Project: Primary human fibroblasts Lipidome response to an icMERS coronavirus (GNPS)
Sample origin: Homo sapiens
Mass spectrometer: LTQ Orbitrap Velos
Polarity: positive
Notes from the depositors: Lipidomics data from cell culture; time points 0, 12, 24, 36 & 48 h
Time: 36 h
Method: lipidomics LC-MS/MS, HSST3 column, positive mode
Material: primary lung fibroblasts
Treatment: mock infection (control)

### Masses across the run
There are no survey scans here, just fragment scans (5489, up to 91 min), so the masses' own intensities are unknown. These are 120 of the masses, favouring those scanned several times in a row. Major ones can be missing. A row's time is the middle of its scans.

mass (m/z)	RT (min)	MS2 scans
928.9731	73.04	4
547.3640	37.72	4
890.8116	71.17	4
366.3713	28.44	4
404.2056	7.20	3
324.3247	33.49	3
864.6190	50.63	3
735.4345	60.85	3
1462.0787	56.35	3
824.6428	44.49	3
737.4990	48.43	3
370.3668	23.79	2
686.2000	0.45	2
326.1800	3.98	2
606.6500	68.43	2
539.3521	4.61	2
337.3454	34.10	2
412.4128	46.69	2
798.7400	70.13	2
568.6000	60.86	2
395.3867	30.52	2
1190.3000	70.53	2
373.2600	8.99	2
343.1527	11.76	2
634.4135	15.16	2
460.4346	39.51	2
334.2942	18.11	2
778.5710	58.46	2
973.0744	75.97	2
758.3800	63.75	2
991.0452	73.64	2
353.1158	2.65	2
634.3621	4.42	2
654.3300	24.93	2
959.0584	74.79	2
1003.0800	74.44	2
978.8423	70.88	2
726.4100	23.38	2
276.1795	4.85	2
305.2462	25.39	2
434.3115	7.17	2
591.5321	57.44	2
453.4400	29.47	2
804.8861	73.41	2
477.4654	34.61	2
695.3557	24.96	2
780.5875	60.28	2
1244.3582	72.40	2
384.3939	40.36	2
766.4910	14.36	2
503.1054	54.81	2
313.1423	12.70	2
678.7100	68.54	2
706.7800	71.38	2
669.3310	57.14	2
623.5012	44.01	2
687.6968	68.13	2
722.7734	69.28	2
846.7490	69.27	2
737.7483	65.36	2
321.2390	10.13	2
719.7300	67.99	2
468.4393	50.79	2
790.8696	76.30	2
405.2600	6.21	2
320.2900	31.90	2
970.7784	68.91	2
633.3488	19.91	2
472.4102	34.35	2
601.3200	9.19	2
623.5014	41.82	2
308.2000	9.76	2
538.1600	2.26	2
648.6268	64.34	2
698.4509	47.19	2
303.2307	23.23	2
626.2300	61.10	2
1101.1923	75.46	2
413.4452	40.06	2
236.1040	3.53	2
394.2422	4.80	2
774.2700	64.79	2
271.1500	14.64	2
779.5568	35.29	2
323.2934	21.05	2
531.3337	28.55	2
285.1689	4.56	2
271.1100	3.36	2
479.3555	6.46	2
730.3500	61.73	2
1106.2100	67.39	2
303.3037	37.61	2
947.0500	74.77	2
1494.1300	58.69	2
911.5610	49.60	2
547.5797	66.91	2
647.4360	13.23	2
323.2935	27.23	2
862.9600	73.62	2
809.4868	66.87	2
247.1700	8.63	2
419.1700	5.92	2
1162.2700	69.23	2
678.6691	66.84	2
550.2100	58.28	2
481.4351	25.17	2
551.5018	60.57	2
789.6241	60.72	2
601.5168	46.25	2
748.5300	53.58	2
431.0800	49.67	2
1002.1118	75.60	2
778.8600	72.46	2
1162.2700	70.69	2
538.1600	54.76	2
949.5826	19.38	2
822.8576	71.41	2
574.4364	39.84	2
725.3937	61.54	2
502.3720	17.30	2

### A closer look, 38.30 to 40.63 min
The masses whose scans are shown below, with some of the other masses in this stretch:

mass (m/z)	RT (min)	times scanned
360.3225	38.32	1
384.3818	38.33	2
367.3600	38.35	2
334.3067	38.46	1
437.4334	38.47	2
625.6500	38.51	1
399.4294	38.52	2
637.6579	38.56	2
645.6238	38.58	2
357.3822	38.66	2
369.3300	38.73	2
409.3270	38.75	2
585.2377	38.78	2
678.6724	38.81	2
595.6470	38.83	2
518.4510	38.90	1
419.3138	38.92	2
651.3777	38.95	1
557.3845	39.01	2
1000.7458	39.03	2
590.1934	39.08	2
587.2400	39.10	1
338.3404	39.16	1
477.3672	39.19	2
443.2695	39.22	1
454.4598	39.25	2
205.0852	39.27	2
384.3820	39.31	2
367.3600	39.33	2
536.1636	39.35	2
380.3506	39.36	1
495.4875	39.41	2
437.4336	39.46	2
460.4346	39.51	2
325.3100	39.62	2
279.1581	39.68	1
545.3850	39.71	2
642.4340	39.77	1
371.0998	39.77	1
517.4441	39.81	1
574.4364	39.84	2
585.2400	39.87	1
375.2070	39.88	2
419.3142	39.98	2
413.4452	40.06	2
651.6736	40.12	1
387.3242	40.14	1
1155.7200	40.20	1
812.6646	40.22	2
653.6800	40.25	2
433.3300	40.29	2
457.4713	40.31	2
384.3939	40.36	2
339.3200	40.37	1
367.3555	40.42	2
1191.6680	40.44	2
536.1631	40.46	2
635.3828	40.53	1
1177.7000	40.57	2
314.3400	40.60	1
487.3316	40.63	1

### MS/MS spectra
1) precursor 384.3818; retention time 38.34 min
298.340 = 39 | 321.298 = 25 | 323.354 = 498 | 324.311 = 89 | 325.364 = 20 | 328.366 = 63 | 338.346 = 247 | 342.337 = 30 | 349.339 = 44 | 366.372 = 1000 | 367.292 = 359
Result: The ion is C24H50NO2+. Estimated probability 0.98.
Peak formulas, by exact mass: 366.372 = C24H48NO+

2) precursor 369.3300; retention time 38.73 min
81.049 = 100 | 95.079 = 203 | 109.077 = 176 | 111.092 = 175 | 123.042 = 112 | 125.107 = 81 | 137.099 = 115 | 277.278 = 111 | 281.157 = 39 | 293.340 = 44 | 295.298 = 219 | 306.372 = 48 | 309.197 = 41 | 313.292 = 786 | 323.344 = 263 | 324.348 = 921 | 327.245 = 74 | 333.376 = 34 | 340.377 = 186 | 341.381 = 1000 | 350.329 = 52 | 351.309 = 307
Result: Low-mass fragments fit 125.107 C7H13N2+, 111.092 C6H11N2+, 109.077 C6H9N2+. No formula scored well. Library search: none.

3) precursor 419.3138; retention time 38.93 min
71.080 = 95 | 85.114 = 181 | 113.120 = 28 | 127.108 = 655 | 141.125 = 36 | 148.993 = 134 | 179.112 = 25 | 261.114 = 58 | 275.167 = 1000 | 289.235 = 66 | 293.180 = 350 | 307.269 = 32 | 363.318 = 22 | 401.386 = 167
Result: Ion formula probably C26H43O4+. Much of the strong signal is not assigned to this ion.

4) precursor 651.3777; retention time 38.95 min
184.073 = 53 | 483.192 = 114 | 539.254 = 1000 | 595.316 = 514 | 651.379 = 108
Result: Losses from the precursor: C4H8 to 595.316. Ranked ion formulas (unconfirmed): C28H59O16+, score 0.29. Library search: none.

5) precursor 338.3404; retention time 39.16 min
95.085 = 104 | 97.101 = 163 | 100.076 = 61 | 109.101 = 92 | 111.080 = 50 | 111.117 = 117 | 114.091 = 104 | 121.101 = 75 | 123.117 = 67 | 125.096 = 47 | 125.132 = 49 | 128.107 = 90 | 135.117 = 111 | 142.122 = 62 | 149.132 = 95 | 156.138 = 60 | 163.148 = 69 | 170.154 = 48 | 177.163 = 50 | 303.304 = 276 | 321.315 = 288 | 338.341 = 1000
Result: C22H44NO+; most likely C22H43NO as [M+H]+. No structure assigned. Estimated probability 0.97. Likely class: Fatty Acyls.
Peak formulas, by exact mass: 338.341 = C22H44NO+ precursor; 321.315 = C22H41O+; 303.304 = C22H39+; 177.163 = C13H21+; 170.154 = C10H20NO+; 163.148 = C12H19+; 156.138 = C9H18NO+; 149.132 = C11H17+; 142.122 = C8H16NO+; 135.117 = C10H15+; 128.107 = C7H14NO+; 125.132 = C9H17+; 125.096 = C8H13O+; 123.117 = C9H15+; 121.101 = C9H13+; 114.091 = C6H12NO+; 111.117 = C8H15+; 111.080 = C7H11O+; 109.101 = C8H13+; 100.076 = C5H10NO+; 97.101 = C7H13+; 95.085 = C7H11+

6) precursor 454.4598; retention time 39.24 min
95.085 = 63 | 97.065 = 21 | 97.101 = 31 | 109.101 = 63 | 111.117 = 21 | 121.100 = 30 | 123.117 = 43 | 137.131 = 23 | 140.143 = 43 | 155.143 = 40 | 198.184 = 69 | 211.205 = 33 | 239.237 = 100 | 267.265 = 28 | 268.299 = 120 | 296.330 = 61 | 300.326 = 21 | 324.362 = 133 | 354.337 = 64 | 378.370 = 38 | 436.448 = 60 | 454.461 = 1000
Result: C29H60NO2+; most likely C29H59NO2 as [M+H]+. No structure assigned. Estimated probability 0.80.
Peak formulas, by exact mass: 454.461 = C29H60NO2+ precursor; 436.448 = C29H58NO+; 354.337 = C22H44NO2+; 324.362 = C22H46N+; 300.326 = C19H42NO+; 296.330 = C20H42N+; 268.299 = C18H38N+; 239.237 = C16H31O+; 211.205 = C14H27O+; 198.184 = C12H24NO+; 155.143 = C10H19O+; 140.143 = C9H18N+; 137.131 = C10H17+; 123.117 = C9H15+; 121.100 = C9H13+; 111.117 = C8H15+; 109.101 = C8H13+; 97.101 = C7H13+; 97.065 = C6H9O+; 95.085 = C7H11+

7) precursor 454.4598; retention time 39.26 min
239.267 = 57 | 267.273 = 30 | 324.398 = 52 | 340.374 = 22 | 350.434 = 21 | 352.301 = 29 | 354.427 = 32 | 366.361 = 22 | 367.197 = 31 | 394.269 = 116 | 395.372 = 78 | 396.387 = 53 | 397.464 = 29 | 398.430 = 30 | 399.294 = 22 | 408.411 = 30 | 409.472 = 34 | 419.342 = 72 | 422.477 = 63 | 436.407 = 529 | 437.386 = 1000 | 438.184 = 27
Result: The ion is C29H60NO2+. This scan alone may not settle the call. Much of the strong signal is not assigned to this ion.

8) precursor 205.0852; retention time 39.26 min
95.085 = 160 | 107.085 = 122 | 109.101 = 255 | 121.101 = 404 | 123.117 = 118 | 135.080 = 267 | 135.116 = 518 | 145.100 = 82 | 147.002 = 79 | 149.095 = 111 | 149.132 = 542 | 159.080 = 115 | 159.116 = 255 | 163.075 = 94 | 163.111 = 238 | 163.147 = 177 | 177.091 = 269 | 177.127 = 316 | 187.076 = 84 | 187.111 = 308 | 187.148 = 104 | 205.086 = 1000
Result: The ion is C12H13O3+.

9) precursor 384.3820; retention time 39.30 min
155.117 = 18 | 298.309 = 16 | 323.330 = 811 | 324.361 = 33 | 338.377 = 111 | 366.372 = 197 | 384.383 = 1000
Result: C24H50NO2+; most likely C24H49NO2 as [M+H]+. No structure assigned. Estimated probability 0.81.
Peak formulas, by exact mass: 384.383 = C24H50NO2+ precursor; 366.372 = C24H48NO+; 338.377 = C23H48N+; 324.361 = C22H46N+; 323.330 = C22H43O+
Ranked candidates for C24H49NO2 [M+H]+: NAE 22:0, CCCCCCCCCCCCCCCCCCCCCC(=O)NCCO, p=29%; something else, p=71%

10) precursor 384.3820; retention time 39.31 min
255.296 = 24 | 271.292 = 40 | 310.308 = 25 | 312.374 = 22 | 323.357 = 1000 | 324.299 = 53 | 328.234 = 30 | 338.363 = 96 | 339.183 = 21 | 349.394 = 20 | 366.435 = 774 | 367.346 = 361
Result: The ion is C24H50NO2+.

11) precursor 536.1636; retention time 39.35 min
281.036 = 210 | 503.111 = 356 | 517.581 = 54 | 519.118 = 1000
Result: Reads as siloxane background ion. This scan alone may not settle the call. Estimated probability 0.93.

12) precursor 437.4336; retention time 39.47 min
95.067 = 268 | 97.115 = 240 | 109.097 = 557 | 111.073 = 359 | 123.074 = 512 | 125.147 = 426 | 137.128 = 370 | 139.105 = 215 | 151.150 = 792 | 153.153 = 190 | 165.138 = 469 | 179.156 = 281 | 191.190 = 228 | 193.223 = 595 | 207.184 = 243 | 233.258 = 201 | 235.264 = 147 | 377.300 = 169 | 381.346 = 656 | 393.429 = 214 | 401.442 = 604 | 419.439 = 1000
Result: The ion is C29H57O2+. This scan alone may not settle the call. Much of the strong signal is not assigned to this ion.

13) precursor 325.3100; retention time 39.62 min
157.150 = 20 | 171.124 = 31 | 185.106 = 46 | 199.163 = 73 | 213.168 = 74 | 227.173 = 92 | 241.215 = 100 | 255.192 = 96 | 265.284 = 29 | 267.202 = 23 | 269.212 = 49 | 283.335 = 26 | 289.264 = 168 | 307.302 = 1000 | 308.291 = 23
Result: The ion is C21H41O2+. This scan alone may not settle the call.

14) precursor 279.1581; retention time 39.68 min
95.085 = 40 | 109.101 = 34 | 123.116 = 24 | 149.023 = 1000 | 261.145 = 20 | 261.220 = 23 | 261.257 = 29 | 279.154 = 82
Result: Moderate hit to Dibutyl phthalate, CCCCOC(=O)c1ccccc1C(=O)OCCCC; C16H22O4 as [M+H]+. The formula is firmer than the structure. (Benzene and substituted derivatives).
Peak formulas, by exact mass: 149.023 = C8H5O3+; 123.116 = C9H15+; 109.101 = C8H13+; 95.085 = C7H11+

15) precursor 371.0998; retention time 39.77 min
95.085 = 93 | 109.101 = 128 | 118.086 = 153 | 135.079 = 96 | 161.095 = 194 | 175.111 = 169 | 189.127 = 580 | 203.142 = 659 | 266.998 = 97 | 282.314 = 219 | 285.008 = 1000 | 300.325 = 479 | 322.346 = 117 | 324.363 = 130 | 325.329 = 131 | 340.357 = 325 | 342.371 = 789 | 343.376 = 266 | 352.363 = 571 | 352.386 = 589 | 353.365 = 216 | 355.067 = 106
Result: Reads as siloxane background ion. This scan alone may not settle the call. Estimated probability 0.93.

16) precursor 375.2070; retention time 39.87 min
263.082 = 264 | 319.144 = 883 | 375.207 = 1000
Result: Losses from the precursor: C4H8 to 319.144. Ranked ion formulas (unconfirmed): C23H32ClO2+, score 0.19. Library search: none.

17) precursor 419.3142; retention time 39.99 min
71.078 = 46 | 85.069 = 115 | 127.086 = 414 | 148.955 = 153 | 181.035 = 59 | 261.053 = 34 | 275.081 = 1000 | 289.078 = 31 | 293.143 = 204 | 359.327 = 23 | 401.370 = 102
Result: Ion formula probably C26H43O4+. This scan alone may not settle the call. Much of the strong signal is not assigned to this ion.

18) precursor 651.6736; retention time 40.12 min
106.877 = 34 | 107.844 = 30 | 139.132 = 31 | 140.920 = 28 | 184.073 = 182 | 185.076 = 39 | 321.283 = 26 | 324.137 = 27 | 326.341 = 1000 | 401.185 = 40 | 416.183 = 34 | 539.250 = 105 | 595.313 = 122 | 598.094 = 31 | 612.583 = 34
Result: Ion formula probably C42H87N2O2+. Estimated probability 0.70.
Peak formulas, by exact mass: 326.341 = C21H44NO+

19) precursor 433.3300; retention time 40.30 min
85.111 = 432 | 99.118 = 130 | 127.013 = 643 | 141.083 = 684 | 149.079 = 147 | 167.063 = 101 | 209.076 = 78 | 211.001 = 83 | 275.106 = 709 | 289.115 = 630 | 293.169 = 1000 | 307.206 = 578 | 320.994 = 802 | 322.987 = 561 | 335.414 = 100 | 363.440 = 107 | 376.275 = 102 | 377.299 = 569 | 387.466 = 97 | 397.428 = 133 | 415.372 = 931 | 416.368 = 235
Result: Ion formula probably C27H45O4+. Much of the strong signal is not assigned to this ion.

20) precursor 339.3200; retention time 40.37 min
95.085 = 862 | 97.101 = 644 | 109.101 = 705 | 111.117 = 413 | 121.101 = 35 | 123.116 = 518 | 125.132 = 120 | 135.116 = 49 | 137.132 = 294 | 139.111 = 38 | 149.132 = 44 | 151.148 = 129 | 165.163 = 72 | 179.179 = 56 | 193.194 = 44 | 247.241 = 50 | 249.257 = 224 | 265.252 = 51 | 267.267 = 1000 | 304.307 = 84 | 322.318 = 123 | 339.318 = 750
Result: Low-mass fragments fit 137.132 C10H17+, 125.132 C9H17+, 123.116 C9H15+, 111.117 C8H15+, 109.101 C8H13+, 97.101 C7H13+, 95.085 C7H11+. No formula scored well. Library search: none.

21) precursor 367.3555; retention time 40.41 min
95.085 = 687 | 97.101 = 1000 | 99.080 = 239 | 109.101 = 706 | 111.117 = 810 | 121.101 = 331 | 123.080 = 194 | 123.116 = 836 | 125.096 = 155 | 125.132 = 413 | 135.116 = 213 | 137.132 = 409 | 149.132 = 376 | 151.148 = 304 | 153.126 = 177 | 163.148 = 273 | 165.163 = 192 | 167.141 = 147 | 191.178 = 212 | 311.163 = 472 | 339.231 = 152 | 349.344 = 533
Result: The ion is C24H47O2+. Estimated probability 1.00.
Peak formulas, by exact mass: 349.344 = C24H45O+; 191.178 = C14H23+; 165.163 = C12H21+; 163.148 = C12H19+; 153.126 = C10H17O+; 151.148 = C11H19+; 149.132 = C11H17+; 137.132 = C10H17+; 135.116 = C10H15+; 125.132 = C9H17+; 125.096 = C8H13O+; 123.116 = C9H15+; 123.080 = C8H11O+; 121.101 = C9H13+; 111.117 = C8H15+; 109.101 = C8H13+; 99.080 = C6H11O+; 97.101 = C7H13+; 95.085 = C7H11+

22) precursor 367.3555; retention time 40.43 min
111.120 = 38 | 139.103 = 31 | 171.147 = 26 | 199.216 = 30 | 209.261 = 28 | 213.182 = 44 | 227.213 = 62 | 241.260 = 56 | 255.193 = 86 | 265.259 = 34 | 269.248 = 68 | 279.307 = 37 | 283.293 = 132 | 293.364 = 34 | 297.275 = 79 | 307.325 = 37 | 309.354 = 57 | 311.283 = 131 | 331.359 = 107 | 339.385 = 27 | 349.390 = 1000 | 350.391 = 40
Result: Ion formula probably C24H47O2+. Much of the strong signal is not assigned to this ion.

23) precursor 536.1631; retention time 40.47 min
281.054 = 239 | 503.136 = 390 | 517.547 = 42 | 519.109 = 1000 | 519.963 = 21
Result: Reads as siloxane background ion. This scan alone may not settle the call. Estimated probability 0.93.

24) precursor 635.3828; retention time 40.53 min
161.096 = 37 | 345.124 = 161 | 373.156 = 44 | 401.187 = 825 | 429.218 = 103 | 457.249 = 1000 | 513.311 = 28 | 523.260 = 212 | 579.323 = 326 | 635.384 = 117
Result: Losses from the precursor: C4H8 to 579.323. Ranked ion formulas (unconfirmed): C39H56O5P+, score 0.21. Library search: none.

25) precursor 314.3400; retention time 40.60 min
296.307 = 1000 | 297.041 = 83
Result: Ion formula probably C20H44NO+. This scan alone may not settle the call. Estimated probability 0.83.

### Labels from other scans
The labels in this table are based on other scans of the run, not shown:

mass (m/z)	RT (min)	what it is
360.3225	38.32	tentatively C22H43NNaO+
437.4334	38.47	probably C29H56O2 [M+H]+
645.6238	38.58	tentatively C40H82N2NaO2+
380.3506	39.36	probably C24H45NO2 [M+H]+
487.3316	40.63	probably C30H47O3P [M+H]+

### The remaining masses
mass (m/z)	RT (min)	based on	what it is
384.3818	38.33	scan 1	C24H50NO2+
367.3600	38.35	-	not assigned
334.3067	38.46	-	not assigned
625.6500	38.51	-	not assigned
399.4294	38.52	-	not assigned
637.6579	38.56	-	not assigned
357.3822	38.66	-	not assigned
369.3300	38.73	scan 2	not assigned
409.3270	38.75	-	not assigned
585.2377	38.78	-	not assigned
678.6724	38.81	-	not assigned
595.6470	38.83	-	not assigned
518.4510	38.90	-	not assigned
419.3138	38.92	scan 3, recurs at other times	tentatively C26H43O4+ (the spectrum may be mixed) (perhaps background, or a peak's tail)
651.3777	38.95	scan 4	not assigned
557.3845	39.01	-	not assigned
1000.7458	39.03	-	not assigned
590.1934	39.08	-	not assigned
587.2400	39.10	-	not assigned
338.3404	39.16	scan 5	probably C22H43NO [M+H]+
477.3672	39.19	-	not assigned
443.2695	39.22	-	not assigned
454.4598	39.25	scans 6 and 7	probably C29H59NO2 [M+H]+
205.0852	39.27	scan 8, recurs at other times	probably C12H13O3+ (perhaps background, or a peak's tail)
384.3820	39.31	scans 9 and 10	probably C24H49NO2 [M+H]+
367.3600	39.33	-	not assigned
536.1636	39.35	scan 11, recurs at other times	probably a siloxane background ion (perhaps background, or a peak's tail)
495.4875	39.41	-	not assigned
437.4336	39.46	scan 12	probably C29H57O2+ (the spectrum may be mixed)
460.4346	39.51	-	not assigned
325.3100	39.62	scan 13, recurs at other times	probably C21H41O2+ (perhaps background, or a peak's tail)
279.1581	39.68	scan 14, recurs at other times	tentatively Dibutyl phthalate or an isomer, C16H22O4 [M+H]+, usually a lab contaminant (perhaps background, or a peak's tail)
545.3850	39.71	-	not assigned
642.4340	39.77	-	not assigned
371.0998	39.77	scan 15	probably a siloxane background ion
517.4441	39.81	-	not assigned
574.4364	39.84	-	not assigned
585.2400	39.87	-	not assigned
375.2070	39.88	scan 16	not assigned
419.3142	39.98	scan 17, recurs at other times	tentatively C26H43O4+ (the spectrum may be mixed) (perhaps background, or a peak's tail)
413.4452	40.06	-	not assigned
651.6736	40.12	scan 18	tentatively C42H87N2O2+
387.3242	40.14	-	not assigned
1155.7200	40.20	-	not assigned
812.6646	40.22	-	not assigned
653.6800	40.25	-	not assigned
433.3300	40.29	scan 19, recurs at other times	tentatively C27H45O4+ (the spectrum may be mixed) (perhaps background, or a peak's tail)
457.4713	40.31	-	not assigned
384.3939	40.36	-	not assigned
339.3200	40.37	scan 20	not assigned
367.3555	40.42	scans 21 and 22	C24H47O2+
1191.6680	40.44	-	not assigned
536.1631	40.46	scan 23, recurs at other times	probably a siloxane background ion (perhaps background, or a peak's tail)
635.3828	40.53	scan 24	not assigned
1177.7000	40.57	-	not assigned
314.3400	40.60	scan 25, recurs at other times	tentatively C20H44NO+ (perhaps background, or a peak's tail)